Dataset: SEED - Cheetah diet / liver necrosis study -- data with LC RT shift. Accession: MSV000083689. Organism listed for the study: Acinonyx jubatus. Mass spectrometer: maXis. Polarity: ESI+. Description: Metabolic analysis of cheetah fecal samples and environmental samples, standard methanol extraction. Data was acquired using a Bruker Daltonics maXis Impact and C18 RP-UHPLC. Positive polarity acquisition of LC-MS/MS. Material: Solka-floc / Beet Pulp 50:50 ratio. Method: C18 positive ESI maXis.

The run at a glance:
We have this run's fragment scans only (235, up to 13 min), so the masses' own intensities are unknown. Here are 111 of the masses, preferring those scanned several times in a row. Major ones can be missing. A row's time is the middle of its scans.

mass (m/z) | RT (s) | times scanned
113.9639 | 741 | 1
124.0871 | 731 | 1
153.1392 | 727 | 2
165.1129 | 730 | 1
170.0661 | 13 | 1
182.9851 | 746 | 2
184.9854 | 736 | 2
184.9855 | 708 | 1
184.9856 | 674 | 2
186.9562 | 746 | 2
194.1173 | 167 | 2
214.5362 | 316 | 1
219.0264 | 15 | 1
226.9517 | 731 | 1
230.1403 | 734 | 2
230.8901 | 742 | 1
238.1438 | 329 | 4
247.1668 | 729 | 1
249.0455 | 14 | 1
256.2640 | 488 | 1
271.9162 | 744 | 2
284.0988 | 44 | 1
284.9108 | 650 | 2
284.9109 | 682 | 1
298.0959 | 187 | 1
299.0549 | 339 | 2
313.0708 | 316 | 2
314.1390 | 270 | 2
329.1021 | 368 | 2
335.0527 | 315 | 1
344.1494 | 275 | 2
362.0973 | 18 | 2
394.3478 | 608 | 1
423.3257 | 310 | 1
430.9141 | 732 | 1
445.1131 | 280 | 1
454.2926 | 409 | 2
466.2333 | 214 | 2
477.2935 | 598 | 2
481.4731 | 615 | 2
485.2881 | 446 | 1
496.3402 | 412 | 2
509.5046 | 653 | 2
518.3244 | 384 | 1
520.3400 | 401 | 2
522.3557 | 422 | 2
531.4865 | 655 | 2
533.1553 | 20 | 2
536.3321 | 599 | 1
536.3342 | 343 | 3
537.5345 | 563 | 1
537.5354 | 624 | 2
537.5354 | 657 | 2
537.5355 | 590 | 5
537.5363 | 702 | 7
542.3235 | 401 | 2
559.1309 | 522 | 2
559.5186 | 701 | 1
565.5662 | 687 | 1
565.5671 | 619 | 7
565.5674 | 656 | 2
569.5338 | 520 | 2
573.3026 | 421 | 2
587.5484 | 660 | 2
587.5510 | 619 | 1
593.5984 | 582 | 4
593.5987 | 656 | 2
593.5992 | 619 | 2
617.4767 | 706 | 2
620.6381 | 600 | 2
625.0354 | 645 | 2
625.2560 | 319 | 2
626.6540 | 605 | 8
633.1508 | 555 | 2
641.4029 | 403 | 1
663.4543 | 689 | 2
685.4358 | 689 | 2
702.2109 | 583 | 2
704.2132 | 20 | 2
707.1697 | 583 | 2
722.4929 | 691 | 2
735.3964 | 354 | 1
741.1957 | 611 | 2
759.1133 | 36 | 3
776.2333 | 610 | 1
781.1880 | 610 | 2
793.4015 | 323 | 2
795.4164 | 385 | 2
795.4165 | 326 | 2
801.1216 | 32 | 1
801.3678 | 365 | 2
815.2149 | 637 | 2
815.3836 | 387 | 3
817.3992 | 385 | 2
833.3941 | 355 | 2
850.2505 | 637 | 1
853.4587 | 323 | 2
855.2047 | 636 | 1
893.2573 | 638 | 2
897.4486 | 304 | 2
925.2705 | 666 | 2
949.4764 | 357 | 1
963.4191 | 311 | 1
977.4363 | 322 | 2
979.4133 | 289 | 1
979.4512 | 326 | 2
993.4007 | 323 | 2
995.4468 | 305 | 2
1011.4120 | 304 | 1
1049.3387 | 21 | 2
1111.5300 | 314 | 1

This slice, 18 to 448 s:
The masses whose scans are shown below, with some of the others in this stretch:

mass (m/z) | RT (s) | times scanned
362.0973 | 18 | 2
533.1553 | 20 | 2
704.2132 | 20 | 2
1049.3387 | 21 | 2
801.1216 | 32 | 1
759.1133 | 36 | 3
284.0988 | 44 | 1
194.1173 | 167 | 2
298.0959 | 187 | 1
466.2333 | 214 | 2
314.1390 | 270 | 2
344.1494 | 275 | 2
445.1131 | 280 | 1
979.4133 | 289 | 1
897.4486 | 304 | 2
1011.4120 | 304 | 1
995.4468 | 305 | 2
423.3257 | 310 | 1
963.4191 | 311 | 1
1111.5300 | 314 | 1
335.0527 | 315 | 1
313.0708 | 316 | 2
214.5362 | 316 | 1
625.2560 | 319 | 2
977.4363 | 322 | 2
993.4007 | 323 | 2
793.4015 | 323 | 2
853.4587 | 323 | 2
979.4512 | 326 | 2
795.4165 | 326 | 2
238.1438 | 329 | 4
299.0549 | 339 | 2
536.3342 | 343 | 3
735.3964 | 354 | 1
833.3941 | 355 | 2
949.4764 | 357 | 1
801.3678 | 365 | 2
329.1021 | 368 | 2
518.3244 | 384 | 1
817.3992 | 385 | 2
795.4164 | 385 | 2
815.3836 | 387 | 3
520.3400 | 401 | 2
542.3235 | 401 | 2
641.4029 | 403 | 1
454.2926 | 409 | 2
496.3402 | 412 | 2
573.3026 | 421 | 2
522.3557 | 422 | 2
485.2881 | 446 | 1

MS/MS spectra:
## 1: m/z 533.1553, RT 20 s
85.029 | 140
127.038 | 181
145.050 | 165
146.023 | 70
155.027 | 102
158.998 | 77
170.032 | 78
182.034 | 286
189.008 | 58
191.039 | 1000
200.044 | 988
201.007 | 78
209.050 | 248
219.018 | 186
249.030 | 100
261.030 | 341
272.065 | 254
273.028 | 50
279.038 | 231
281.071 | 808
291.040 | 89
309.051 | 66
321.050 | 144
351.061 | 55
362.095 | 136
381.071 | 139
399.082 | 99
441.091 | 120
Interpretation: Losses from the precursor: C12H20O10 to 209.050. Fragments with one fitting formula: 145.050 C6H9O4+, 85.029 C4H5O2+.

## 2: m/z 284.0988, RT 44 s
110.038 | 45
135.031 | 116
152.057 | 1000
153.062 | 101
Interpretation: Ion C10H14N5O5+, likely [M+H]+ of C10H13N5O5; structure open. Likely class: Purine nucleosides.
Peak formulas, by exact mass: m/z 135.031 C5H3N4O+ | m/z 152.057 C5H6N5O+
Ranked candidates for C10H13N5O5 [M+H]+: 0.43 Guanosine, Nc1nc2c(ncn2C2OC(CO)C(O)C2O)c(=O)[nH]1 | 0.57 none of these

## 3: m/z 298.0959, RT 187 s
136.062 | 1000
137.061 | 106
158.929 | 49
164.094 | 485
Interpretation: Ion C11H16N5O3S+, likely [M+H]+ of C11H15N5O3S; structure open.
Peak formulas, by exact mass: m/z 136.062 C5H6N5+ | m/z 164.094 C7H10N5+
Ranked candidates for C11H15N5O3S [M+H]+: 0.26 5'-methylthioadenosine, CSCC1OC(n2cnc3c(N)ncnc32)C(O)C1O | 0.03 CC1(n2cnc3c(N)ncnc32)OC(CO)C(O)C1S | 0.71 none of these

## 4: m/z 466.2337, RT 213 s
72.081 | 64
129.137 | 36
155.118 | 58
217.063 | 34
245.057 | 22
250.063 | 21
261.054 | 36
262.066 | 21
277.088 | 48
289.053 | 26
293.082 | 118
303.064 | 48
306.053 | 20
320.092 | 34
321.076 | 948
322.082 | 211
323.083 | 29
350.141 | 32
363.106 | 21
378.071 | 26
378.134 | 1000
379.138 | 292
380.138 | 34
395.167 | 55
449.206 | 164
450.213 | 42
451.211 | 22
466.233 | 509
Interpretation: Ion C26H32N3O5+, likely [M+H]+ of C26H31N3O5; structure open.
Peak formulas, by exact mass: m/z 72.081 C4H10N+ | m/z 155.118 C8H15N2O+ | m/z 293.082 C18H13O4+ | m/z 321.076 C19H13O5+ | m/z 378.134 C22H20NO5+ | m/z 449.206 C26H29N2O5+ | m/z 466.233 C26H32N3O5+ (precursor)
Ranked candidates for C26H31N3O5 [M+H]+: 0.18 COc1cc2ccc1Oc1cc(ccc1O)C=CC(=O)NCCCCNCCCNC(=O)C=C2 | 0.16 COc1cc2ccc1C=CC(=O)NCCCCNCCCNC(=O)C=Cc1ccc(O)c(c1)O2 | 0.66 none of these

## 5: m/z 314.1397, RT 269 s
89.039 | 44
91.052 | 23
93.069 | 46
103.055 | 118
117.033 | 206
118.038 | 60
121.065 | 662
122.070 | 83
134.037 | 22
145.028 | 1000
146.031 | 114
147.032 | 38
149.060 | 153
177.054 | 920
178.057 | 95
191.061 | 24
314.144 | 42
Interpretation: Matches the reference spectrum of feruloyltyramine. Formula C18H19NO4, ion [M+H]+, structure COc1cc(C=CC(=O)NCCc2ccc(O)cc2)ccc1O. Class: Benzenoids > Phenols.
Peak formulas, by exact mass: m/z 89.039 C7H5+ | m/z 93.069 C7H9+ | m/z 103.055 C8H7+ | m/z 117.033 C8H5O+ | m/z 121.065 C8H9O+ (piece *CCc1ccc(O)cc1) | m/z 145.028 C9H5O2+ | m/z 149.060 C9H9O2+ (piece *C=Cc1ccc(O)c(OC)c1) | m/z 177.054 C10H9O3+ feruloyl acylium

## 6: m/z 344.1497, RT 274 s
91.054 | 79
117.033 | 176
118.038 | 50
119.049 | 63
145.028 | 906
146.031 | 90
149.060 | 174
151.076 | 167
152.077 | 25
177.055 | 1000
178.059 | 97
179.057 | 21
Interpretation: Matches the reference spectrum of n-feruloyl-3-methoxytyramine. Formula C19H21NO5, ion [M+H]+, structure COc1cc(C=CC(O)=NCCc2ccc(O)c(OC)c2)ccc1O.
Peak formulas, by exact mass: m/z 117.033 C8H5O+ | m/z 119.049 C8H7O+ | m/z 145.028 C9H5O2+ | m/z 149.060 C9H9O2+ | m/z 151.076 C9H11O2+ | m/z 177.055 C10H9O3+

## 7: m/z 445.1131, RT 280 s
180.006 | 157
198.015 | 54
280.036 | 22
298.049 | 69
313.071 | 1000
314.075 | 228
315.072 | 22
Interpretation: Ion C22H21O10+, likely [M+H]+ of C22H20O10; structure open. Likely class: Isoflavonoids.
Peak formulas, by exact mass: m/z 313.071 C17H13O6+
Ranked candidates for C22H20O10 [M+H]+: 0.49 COc1c2c(cc3occ(-c4ccccc4OC4OCC(O)C(O)C4O)c(=O)c13)OCO2 | 0.51 none of these

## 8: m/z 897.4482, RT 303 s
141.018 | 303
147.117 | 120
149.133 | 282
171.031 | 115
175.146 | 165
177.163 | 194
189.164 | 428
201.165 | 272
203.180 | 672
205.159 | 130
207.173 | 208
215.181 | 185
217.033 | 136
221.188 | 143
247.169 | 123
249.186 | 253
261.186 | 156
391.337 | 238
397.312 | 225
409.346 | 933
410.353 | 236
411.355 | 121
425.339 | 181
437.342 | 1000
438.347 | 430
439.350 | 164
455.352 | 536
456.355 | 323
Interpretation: Tentative composition C45H69O18+.
Peak formulas, by exact mass: m/z 141.018 C6H5O4+ | m/z 147.117 C11H15+ | m/z 149.133 C11H17+ | m/z 177.163 C13H21+ | m/z 189.164 C14H21+ | m/z 203.180 C15H23+ | m/z 205.159 C14H21O+ | m/z 247.169 C16H23O2+ | m/z 249.186 C16H25O2+ | m/z 261.186 C17H25O2+ | m/z 391.337 C29H43+ | m/z 397.312 C27H41O2+ | m/z 409.346 C29H45O+ | m/z 437.342 C30H45O2+ | m/z 455.352 C30H47O3+

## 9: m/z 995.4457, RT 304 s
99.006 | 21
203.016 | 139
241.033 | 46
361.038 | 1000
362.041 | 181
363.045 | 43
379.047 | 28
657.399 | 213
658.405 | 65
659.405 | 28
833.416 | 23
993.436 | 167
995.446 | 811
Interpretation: Tentatively CC1(C)CCC2(C(=O)OC3OC(CO)C(O)C(O)C3O)CCC3(C)C(=CCC4C5(C)CCC(OC6OC(C(=O)O)C(O)C(OC(OCC(=O)O)C(O)C(=O)O)C6O)C(C)(CO)C5CCC43C)C2C1 or a related isomer (C47H72O21, [M+Na]+). Likely class: Prenol lipids.
Peak formulas, by exact mass: m/z 203.016 C5H8NaO7+ | m/z 241.033 C8H10NaO7+ | m/z 361.038 C11H14NaO12+ | m/z 995.446 C47H72NaO21+ (precursor)
Ranked candidates for C47H72O21 [M+Na]+: 0.28 CC1(C)CCC2(C(=O)OC3OC(CO)C(O)C(O)C3O)CCC3(C)C(=CCC4C5(C)CCC(OC6OC(C(=O)O)C(O)C(OC(OCC(=O)O)C(O)C(=O)O)C6O)C(C)(CO)C5CCC43C)C2C1 | 0.72 none of these

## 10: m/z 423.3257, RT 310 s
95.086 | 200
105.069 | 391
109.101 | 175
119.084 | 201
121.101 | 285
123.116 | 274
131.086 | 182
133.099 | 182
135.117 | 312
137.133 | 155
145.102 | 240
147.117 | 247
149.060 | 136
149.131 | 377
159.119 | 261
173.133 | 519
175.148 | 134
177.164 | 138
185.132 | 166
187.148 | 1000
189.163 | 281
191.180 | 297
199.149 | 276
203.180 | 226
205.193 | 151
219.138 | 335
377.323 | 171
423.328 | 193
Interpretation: The ion is C29H43O2+.
Peak formulas, by exact mass: m/z 95.086 C7H11+ | m/z 105.069 C8H9+ | m/z 109.101 C8H13+ | m/z 121.101 C9H13+ | m/z 123.116 C9H15+ | m/z 131.086 C10H11+ | m/z 135.117 C10H15+ | m/z 137.133 C10H17+ | m/z 145.102 C11H13+ | m/z 147.117 C11H15+ | m/z 149.060 C9H9O2+ | m/z 173.133 C13H17+ | m/z 175.148 C13H19+ | m/z 177.164 C13H21+ | m/z 185.132 C14H17+ | m/z 187.148 C14H19+ | m/z 189.163 C14H21+ | m/z 191.180 C14H23+ | m/z 199.149 C15H19+ | m/z 203.180 C15H23+ | m/z 219.138 C14H19O2+ | m/z 423.328 C29H43O2+ (precursor)

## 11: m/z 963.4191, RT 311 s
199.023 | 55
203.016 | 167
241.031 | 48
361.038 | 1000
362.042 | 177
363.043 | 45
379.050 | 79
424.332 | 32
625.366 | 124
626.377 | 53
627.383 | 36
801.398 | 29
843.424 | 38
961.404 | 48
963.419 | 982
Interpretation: Ion C46H68NaO20+, likely [M+Na]+ of C46H68O20; structure open.
Peak formulas, by exact mass: m/z 203.016 C5H8NaO7+ | m/z 241.031 C8H10NaO7+ | m/z 361.038 C11H14NaO12+ | m/z 963.419 C46H68NaO20+ (precursor)
Ranked candidates for C46H68O20 [M+Na]+: 0.50 Betavulgaroside VIII, C=C1CCC2(C(=O)OC3OC(CO)C(O)C(O)C3O)CCC3(C)C(=CCC4C5(C)CCC(OC6OC(C(=O)O)C(O)C(OC(OCC(=O)O)C(O)C(=O)O)C6O)C(C)(C)C5CCC43C)C2C1 | 0.50 none of these

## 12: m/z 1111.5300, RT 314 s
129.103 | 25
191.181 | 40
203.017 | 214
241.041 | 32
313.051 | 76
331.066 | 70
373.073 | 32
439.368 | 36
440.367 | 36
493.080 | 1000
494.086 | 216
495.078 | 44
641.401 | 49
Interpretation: Ion C53H84NaO23+, likely [M+Na]+ of C53H84O23; structure open. Likely class: Prenol lipids.
Peak formulas, by exact mass: m/z 203.017 C5H8NaO7+ | m/z 331.066 C13H15O10+ | m/z 493.080 C16H22NaO16+ | m/z 641.401 C36H58NaO8+
Ranked candidates for C53H84O23 [M+Na]+: 0.13 CC1(C)CCC2(C(=O)OC3OC(CO)C(O)C(O)C3O)CCC3(C)C(=CCC4C5(C)CCC(OC6OC(C(=O)O)C(O)C(OC7OC(CO)C(O)C(O)C7O)C6OC6OC(CO)C(O)C6O)C(C)(C)C5CCC43C)C2C1 | 0.12 Kalopanax-Saponin F, CC1(C)CCC2(C(=O)OC3OC(CO)C(O)C(O)C3O)CCC3(C)C(=CCC4C5(C)CCC(OC6OC(C(=O)O)C(O)C(OC7OC(CO)C(O)C(O)C7O)C6OC6OCC(O)C(O)C6O)C(C)(C)C5CCC43C)C2C1 | 0.04 Stipuleanoside r2, CC1(C)CCC2(C(=O)OC3OC(CO)C(O)C(O)C3O)CCC3(C)C(=CCC4C5(C)CCC(OC6OC(C(=O)O)C(OC7OC(CO)C(O)C7O)C(OC7OC(CO)C(O)C(O)C7O)C6O)C(C)(C)C5CCC43C)C2C1 | 0.04 CC1(C)CCC2(C(=O)OC3OC(CO)C(O)C(O)C3O)CCC3(C)C(=CCC4C5(C)CCC(OC6OC(C(=O)O)C(O)C(O)C6OC6OC(CO)C(O)C(O)C6OC6OCC(O)C(O)C6O)C(C)(C)C5CCC43C)C2C1 | 0.67 none of these

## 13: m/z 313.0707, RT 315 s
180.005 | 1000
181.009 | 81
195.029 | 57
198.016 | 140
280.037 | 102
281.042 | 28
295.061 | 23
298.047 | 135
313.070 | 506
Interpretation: The ion is C17H13O6+.
Peak formulas, by exact mass: m/z 195.029 C9H7O5+ | m/z 198.016 C8H6O6+• | m/z 298.047 C16H10O6+• | m/z 313.070 C17H13O6+ (precursor)

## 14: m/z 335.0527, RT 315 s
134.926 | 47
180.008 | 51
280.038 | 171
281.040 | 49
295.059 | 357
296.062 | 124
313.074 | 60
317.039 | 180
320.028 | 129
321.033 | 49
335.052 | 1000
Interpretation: Ion C17H12NaO6+, likely [M+Na]+ of C17H12O6; structure open.

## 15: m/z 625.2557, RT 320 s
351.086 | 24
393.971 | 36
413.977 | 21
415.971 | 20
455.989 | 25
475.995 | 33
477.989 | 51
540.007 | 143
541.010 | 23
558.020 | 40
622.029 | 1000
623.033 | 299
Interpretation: Tentative composition C36H37N2O8+. Some main peaks are unassigned, so the spectrum may be mixed.

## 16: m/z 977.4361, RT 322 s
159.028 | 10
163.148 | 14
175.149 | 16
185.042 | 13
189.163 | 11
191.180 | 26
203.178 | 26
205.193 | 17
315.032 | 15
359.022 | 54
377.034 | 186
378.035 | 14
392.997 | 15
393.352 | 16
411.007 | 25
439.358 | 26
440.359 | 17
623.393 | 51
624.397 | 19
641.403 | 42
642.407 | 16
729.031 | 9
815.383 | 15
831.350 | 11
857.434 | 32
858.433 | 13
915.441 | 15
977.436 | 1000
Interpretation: Ion C47H70NaO20+, likely [M+Na]+ of C47H70O20; structure open.
Peak formulas, by exact mass: m/z 159.028 C6H7O5+ | m/z 163.148 C12H19+ | m/z 175.149 C13H19+ | m/z 185.042 C6H10NaO5+ | m/z 189.163 C14H21+ | m/z 191.180 C14H23+ | m/z 315.032 C10H12NaO10+ | m/z 359.022 C11H12NaO12+ | m/z 393.352 C29H45+ | m/z 439.358 C30H47O2+ | m/z 815.383 C41H60NaO15+ | m/z 857.434 C46H65O15+ | m/z 977.436 C47H70NaO20+ (precursor)
Ranked candidates for C47H70O20 [M+Na]+: 0.26 CC1(C)CCC2(C(=O)OC3OC(CO)C(O)C(O)C3O)CCC3(C)C(=CCC4C5(C)CCC(OC6OC(C(=O)O)C7OC(O)(C(=O)O)C(OCC(=O)O)OC7C6O)C(C)(C)C5CCC43C)C2C1 | 0.17 CC1(C)CCC2(C(=O)OC3OC(CO)C(O)C(O)C3O)CCC3(C)C(=CCC4C5(C)CCC(OC6OC(C(=O)O)C(O)C7OC(O)(C(=O)O)C(OCC(=O)O)OC67)C(C)(C)C5CCC43C)C2C1 | 0.03 CC1(C)CC(C(=O)OC2OC(CO)C(O)C(O)C2O)C2CCC3(C)C(=CCC4C5(C)CCC(OC6OC(C(=O)O)C7OC(O)(C(=O)O)C(OCC(=O)O)OC7C6O)C(C)(C)C5CCC43C)C2C1 | 0.54 none of these

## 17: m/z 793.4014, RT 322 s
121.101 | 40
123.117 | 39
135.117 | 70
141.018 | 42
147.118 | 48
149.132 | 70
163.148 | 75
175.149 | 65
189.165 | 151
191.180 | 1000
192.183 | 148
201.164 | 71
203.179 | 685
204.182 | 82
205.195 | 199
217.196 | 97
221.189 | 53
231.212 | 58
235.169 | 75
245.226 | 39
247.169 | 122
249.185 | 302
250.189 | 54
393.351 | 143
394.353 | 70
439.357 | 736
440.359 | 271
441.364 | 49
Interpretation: Tentative composition C41H61O15+.
Peak formulas, by exact mass: m/z 135.117 C10H15+ | m/z 141.018 C6H5O4+ | m/z 147.118 C11H15+ | m/z 149.132 C11H17+ | m/z 163.148 C12H19+ | m/z 175.149 C13H19+ | m/z 191.180 C14H23+ | m/z 201.164 C15H21+ | m/z 203.179 C15H23+ | m/z 205.195 C15H25+ | m/z 217.196 C16H25+ | m/z 231.212 C17H27+ | m/z 235.169 C15H23O2+ | m/z 247.169 C16H23O2+ | m/z 249.185 C16H25O2+ | m/z 393.351 C29H45+ | m/z 439.357 C30H47O2+
Ranked candidates for C41H60O15 [M+H]+: 0.41 Betavulgaroside II, CC1(C)CCC2(C(=O)O)CCC3(C)C(=CCC4C5(C)CCC(OC6OC(C(=O)O)C7OC(O)(C(=O)O)C(OCC(=O)O)OC7C6O)C(C)(C)C5CCC43C)C2C1 | 0.59 none of these

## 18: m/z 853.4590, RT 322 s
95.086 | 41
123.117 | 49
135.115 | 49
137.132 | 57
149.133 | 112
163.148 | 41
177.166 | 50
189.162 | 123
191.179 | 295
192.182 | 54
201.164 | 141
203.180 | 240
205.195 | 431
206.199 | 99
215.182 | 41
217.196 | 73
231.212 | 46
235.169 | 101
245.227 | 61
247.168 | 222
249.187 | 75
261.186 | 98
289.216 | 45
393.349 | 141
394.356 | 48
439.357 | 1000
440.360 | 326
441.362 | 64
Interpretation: Tentative composition C44H69O16+.
Peak formulas, by exact mass: m/z 95.086 C7H11+ | m/z 123.117 C9H15+ | m/z 137.132 C10H17+ | m/z 149.133 C11H17+ | m/z 163.148 C12H19+ | m/z 191.179 C14H23+ | m/z 201.164 C15H21+ | m/z 203.180 C15H23+ | m/z 205.195 C15H25+ | m/z 235.169 C15H23O2+ | m/z 245.227 C18H29+ | m/z 261.186 C17H25O2+ | m/z 289.216 C19H29O2+ | m/z 439.357 C30H47O2+

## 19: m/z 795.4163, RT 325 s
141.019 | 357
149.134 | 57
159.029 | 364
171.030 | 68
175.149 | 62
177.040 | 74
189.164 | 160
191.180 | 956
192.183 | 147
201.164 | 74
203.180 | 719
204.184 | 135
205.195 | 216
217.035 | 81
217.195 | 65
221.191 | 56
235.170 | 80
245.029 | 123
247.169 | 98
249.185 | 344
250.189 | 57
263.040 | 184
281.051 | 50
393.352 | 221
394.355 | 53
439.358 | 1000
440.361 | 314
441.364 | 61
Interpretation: Ion C41H63O15+, likely [M+H]+ of C41H62O15; structure open.
Peak formulas, by exact mass: m/z 141.019 C6H5O4+ | m/z 159.029 C6H7O5+ | m/z 171.030 C7H7O5+ | m/z 175.149 C13H19+ | m/z 177.040 C6H9O6+ | m/z 189.164 C14H21+ | m/z 191.180 C14H23+ | m/z 201.164 C15H21+ | m/z 203.180 C15H23+ | m/z 205.195 C15H25+ | m/z 217.035 C8H9O7+ | m/z 217.195 C16H25+ | m/z 221.191 C15H25O+ | m/z 235.170 C15H23O2+ | m/z 245.029 C9H9O8+ | m/z 247.169 C16H23O2+ | m/z 249.185 C16H25O2+ | m/z 263.040 C9H11O9+ | m/z 281.051 C9H13O10+ | m/z 393.352 C29H45+ | m/z 439.358 C30H47O2+
Ranked candidates for C41H62O15 [M+H]+: 0.53 Betavulgaroside IV, CC1(C)CCC2(C(=O)O)CCC3(C)C(=CCC4C5(C)CCC(OC6OC(C(=O)O)C(O)C(OC(OCC(=O)O)C(O)C(=O)O)C6O)C(C)(C)C5CCC43C)C2C1 | 0.47 none of these

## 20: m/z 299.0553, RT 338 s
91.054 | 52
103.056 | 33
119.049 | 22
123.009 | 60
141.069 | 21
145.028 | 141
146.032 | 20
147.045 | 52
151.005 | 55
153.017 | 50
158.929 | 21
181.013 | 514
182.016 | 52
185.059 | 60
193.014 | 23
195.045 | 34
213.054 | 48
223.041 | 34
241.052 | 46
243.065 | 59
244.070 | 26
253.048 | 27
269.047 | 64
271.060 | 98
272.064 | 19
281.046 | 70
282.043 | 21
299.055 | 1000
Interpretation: Ion C16H11O6+, likely [M+H]+ of C16H10O6; structure open.
Peak formulas, by exact mass: m/z 119.049 C8H7O+ | m/z 145.028 C9H5O2+ | m/z 147.045 C9H7O2+ | m/z 181.013 C8H5O5+ | m/z 185.059 C12H9O2+ | m/z 193.014 C9H5O5+ | m/z 195.045 C13H7O2+ | m/z 213.054 C13H9O3+ | m/z 243.065 C14H11O4+ | m/z 271.060 C15H11O5+ | m/z 281.046 C16H9O5+ | m/z 299.055 C16H11O6+ (precursor)
Ranked candidates for C16H10O6 [M+H]+: 0.14 Irisone B, O=c1c(-c2ccccc2O)coc2cc3c(c(O)c12)OCO3 | 0.86 none of these

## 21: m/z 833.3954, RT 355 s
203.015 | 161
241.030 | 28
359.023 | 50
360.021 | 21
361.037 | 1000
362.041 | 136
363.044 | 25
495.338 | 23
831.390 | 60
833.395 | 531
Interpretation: Ion C41H62NaO16+, likely [M+Na]+ of C41H62O16; structure open.
Peak formulas, by exact mass: m/z 203.015 C5H8NaO7+ | m/z 359.023 C11H12NaO12+ | m/z 361.037 C11H14NaO12+
Ranked candidates for C41H62O16 [M+Na]+: 0.45 Betavulgaroside VII, CC1(C)CCC2(C(=O)O)CCC3(C)C(=CCC4C5(C)CCC(OC6OC(C(=O)O)C(O)C(OC(OCC(=O)O)C(O)C(=O)O)C6O)C(C)(CO)C5CCC43C)C2C1 | 0.55 none of these

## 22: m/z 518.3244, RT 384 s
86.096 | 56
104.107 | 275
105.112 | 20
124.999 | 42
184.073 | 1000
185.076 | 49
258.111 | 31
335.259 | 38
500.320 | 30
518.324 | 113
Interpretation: Fragments are those of a lysophosphatidylcholine. Mass fits LPC 18:3, C26H48NO7P, as [M+H]+.
Peak formulas, by exact mass: m/z 86.096 C5H12N+ | m/z 104.107 C5H14NO+ | m/z 184.073 C5H15NO4P+ | m/z 518.324 C26H49NO7P+ (precursor)

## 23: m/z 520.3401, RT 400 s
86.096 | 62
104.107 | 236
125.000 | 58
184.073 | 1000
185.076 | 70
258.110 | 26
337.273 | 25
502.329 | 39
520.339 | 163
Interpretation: LPC 18:2, C26H50NO7P, [M+H]+; lysophosphatidylcholine by its class-specific fragments.
Peak formulas, by exact mass: m/z 86.096 C5H12N+ | m/z 104.107 C5H14NO+ | m/z 125.000 C2H6O4P+ | m/z 184.073 C5H15NO4P+ | m/z 520.339 C26H51NO7P+ (precursor)

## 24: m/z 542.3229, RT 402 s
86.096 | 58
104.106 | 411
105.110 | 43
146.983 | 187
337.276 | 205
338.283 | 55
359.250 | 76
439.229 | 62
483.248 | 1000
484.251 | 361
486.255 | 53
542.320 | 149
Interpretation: Comes out with scan 23, and the two masses fit one molecule, C26H50NO7P, as [M+H]+ there and [M+Na]+ here. The ion is then C26H50NNaO7P+.
Peak formulas, by exact mass: m/z 86.096 C5H12N+ | m/z 146.983 C2H5NaO4P+ | m/z 337.276 C24H35N+• | m/z 483.248 C23H41NaO7P+ | m/z 542.320 C26H50NNaO7P+ (precursor)

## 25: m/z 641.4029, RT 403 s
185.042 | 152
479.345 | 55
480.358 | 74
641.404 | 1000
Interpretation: Ion C36H58NaO8+, likely [M+Na]+ of C36H58O8; structure open. Likely class: Prenol lipids.
Peak formulas, by exact mass: m/z 185.042 C6H10NaO5+ | m/z 480.358 C30H49NaO3+• | m/z 641.404 C36H58NaO8+ (precursor)
Ranked candidates for C36H58O8 [M+Na]+: 0.21 CC1(C)CCC2(C(=O)OC3OC(CO)C(O)C(O)C3O)CCC3(C)C(=CCC4C5(C)CCC(O)C(C)(C)C5CCC43C)C2C1 | 0.09 Clavaric acid, CC(CCC(O)C(C)(C)O)C1CCC2(C)C3=C(CCC12C)C1(C)CC(OC(=O)CC(C)(O)CC(=O)O)C(=O)C(C)(C)C1CC3 | 0.05 CC1CCC2(C(=O)OC3OC(CO)C(O)C(O)C3O)CCC3(C)C(=CCC4C5(C)CCCC(C)(C)C5CCC43C)C2C1(C)O | 0.65 none of these

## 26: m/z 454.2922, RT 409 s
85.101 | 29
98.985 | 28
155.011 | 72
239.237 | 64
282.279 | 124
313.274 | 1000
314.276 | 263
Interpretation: Lipid: LPE 16:0 (C21H44NO7P, [M+H]+).
Peak formulas, by exact mass: m/z 155.011 C3H8O5P+ | m/z 239.237 C16H31O+ | m/z 282.279 C18H36NO+ | m/z 313.274 C19H37O3+

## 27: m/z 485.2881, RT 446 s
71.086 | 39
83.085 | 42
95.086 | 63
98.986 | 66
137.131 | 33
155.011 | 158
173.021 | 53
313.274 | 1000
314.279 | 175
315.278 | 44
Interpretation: [M+H]+ of LPG 16:0, C22H45O9P; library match, given at the level the spectrum supports. Branching and the place of the chain on the backbone are not determined. Class: lysophosphatidylglycerol.
Peak formulas, by exact mass: m/z 155.011 C3H8O5P+ | m/z 173.021 C3H10O6P+ | m/z 313.274 C19H37O3+

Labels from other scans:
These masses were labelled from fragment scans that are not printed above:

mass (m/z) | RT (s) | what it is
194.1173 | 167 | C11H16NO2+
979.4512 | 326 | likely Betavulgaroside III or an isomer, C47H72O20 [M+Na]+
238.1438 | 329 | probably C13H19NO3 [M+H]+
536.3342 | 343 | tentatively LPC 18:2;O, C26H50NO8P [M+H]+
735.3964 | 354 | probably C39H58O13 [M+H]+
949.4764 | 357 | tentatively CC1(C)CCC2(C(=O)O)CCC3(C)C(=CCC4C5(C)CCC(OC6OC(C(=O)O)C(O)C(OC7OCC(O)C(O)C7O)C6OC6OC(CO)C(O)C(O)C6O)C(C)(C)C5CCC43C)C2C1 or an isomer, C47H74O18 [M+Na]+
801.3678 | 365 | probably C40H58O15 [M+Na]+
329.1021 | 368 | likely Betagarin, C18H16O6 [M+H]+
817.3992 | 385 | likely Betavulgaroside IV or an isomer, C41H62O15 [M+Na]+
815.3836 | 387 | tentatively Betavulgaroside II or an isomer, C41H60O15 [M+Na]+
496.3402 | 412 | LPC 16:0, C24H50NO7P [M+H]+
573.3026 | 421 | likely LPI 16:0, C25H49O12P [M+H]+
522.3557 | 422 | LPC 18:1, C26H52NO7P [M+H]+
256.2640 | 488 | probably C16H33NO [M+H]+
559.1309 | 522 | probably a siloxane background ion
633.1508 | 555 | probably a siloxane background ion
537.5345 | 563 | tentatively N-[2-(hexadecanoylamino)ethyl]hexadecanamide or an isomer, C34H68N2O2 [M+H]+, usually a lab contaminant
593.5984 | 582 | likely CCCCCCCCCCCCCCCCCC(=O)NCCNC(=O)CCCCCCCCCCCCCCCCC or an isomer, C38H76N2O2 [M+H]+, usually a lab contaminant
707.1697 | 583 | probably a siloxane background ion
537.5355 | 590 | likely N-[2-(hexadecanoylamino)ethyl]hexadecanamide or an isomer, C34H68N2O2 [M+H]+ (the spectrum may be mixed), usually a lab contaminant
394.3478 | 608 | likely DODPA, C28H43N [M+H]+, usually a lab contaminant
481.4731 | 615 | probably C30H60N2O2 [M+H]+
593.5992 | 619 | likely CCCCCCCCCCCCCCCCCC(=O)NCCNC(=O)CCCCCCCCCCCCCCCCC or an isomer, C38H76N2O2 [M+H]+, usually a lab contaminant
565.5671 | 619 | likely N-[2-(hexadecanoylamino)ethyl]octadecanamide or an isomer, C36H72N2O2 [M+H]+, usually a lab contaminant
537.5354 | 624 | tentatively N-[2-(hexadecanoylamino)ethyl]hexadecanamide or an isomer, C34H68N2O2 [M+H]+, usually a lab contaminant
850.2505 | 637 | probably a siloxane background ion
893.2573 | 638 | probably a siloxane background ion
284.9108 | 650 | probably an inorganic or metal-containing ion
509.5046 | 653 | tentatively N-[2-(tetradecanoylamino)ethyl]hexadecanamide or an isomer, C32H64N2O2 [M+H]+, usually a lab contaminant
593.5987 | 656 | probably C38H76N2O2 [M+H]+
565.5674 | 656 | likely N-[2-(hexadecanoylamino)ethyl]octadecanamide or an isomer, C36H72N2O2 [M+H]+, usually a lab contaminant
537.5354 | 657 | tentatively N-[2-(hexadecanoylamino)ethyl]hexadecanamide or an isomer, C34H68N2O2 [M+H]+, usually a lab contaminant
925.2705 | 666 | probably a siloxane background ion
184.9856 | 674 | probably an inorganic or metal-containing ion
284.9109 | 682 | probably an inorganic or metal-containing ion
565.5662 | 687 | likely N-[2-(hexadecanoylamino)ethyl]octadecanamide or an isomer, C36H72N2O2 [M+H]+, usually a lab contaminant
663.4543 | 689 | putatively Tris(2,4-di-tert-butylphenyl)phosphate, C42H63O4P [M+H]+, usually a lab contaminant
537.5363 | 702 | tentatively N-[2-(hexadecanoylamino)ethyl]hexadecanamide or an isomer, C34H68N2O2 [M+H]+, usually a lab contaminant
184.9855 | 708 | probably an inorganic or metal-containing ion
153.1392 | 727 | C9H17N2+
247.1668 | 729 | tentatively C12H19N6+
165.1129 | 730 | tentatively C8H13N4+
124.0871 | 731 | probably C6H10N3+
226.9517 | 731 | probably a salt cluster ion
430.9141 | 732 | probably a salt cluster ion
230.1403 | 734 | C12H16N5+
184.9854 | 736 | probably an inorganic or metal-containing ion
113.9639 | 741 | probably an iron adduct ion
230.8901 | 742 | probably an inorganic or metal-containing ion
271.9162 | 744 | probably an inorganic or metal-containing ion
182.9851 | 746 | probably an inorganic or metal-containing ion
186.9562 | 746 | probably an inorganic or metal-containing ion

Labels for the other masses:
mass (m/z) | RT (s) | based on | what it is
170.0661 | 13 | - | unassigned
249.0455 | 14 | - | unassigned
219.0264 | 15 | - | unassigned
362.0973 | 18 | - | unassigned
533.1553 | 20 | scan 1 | unassigned
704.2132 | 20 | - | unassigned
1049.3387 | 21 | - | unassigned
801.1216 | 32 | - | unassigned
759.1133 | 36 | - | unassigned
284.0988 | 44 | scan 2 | probably C10H13N5O5 [M+H]+
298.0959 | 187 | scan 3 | probably C11H15N5O3S [M+H]+
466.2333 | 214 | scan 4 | probably C26H31N3O5 [M+H]+
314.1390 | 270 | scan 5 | putatively feruloyltyramine, C18H19NO4 [M+H]+
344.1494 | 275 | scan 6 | putatively n-feruloyl-3-methoxytyramine, C19H21NO5 [M+H]+
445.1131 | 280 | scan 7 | probably C22H20O10 [M+H]+
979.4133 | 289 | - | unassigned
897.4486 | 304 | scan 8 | tentatively C45H69O18+
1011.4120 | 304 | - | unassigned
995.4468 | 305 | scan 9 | tentatively CC1(C)CCC2(C(=O)OC3OC(CO)C(O)C(O)C3O)CCC3(C)C(=CCC4C5(C)CCC(OC6OC(C(=O)O)C(O)C(OC(OCC(=O)O)C(O)C(=O)O)C6O)C(C)(CO)C5CCC43C)C2C1 or an isomer, C47H72O21 [M+Na]+
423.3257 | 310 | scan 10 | C29H43O2+
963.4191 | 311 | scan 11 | probably C46H68O20 [M+Na]+
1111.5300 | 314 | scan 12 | probably C53H84O23 [M+Na]+
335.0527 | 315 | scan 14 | probably C17H12O6 [M+Na]+
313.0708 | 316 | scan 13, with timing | probably [M+H]+ of the molecule that gives 335.0527 (C17H12O6)
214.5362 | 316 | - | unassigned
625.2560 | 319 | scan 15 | tentatively C36H37N2O8+ (the spectrum may be mixed)
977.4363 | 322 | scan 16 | probably C47H70O20 [M+Na]+
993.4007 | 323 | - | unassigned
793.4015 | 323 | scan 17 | tentatively C41H61O15+
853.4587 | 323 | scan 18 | tentatively C44H69O16+
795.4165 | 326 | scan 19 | probably C41H62O15 [M+H]+
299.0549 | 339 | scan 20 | probably C16H10O6 [M+H]+
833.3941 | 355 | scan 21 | probably C41H62O16 [M+Na]+
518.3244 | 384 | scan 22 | LPC 18:3, C26H48NO7P [M+H]+
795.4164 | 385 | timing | probably [M+H]+ of the molecule that gives 817.3992 (likely Betavulgaroside IV or an isomer)
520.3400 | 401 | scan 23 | LPC 18:2, C26H50NO7P [M+H]+
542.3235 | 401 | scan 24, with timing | probably [M+Na]+ of the molecule that gives 520.3400 (LPC 18:2)
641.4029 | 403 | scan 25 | probably C36H58O8 [M+Na]+
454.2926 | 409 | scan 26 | LPE 16:0, C21H44NO7P [M+H]+
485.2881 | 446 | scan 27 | putatively LPG 16:0, C22H45O9P [M+H]+
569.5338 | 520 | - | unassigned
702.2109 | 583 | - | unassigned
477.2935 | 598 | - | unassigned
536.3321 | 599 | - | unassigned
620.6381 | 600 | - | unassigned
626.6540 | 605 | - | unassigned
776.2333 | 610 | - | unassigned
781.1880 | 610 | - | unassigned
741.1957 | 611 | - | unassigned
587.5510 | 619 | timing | probably [M+Na]+ of the molecule that gives 565.5671 (likely N-[2-(hexadecanoylamino)ethyl]octadecanamide or an isomer), usually a lab contaminant
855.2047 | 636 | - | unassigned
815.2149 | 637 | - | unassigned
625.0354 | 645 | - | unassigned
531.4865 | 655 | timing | probably [M+Na]+ of the molecule that gives 509.5046 (C32H64N2O2), usually a lab contaminant
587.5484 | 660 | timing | probably [M+Na]+ of the molecule that gives 565.5674 (likely N-[2-(hexadecanoylamino)ethyl]octadecanamide or an isomer), usually a lab contaminant
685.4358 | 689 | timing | probably [M+Na]+ of the molecule that gives 663.4543 (putatively Tris(2,4-di-tert-butylphenyl)phosphate), usually a lab contaminant
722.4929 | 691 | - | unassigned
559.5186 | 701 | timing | probably [M+Na]+ of the molecule that gives 537.5363 (tentatively N-[2-(hexadecanoylamino)ethyl]hexadecanamide or an isomer), usually a lab contaminant
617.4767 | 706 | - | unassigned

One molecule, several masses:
- At 315 s, 2 masses probably come from one molecule, C17H12O6: 335.0527 [M+Na]+ and 313.0708 [M+H]+.
- At 385 s, 2 masses probably come from one molecule, likely Betavulgaroside IV or an isomer (C41H62O15): 817.3992 [M+Na]+ and 795.4164 [M+H]+.
- At 401 s, 2 masses probably come from one molecule, LPC 18:2 (C26H50NO7P): 520.3400 [M+H]+ and 542.3235 [M+Na]+.
- At 619 s, 2 masses probably come from one molecule, likely N-[2-(hexadecanoylamino)ethyl]octadecanamide or an isomer (C36H72N2O2), usually a lab contaminant: 565.5671 [M+H]+ and 587.5510 [M+Na]+.
- At 653 s, 2 masses probably come from one molecule, tentatively N-[2-(tetradecanoylamino)ethyl]hexadecanamide or an isomer (C32H64N2O2), usually a lab contaminant: 509.5046 [M+H]+ and 531.4865 [M+Na]+.
- At 656 s, 2 masses probably come from one molecule, likely N-[2-(hexadecanoylamino)ethyl]octadecanamide or an isomer (C36H72N2O2), usually a lab contaminant: 565.5674 [M+H]+ and 587.5484 [M+Na]+.
- At 689 s, 2 masses probably come from one molecule, putatively Tris(2,4-di-tert-butylphenyl)phosphate (C42H63O4P), usually a lab contaminant: 663.4543 [M+H]+ and 685.4358 [M+Na]+.
- At 702 s, 2 masses probably come from one molecule, tentatively N-[2-(hexadecanoylamino)ethyl]hexadecanamide or an isomer (C34H68N2O2), usually a lab contaminant: 537.5363 [M+H]+ and 559.5186 [M+Na]+.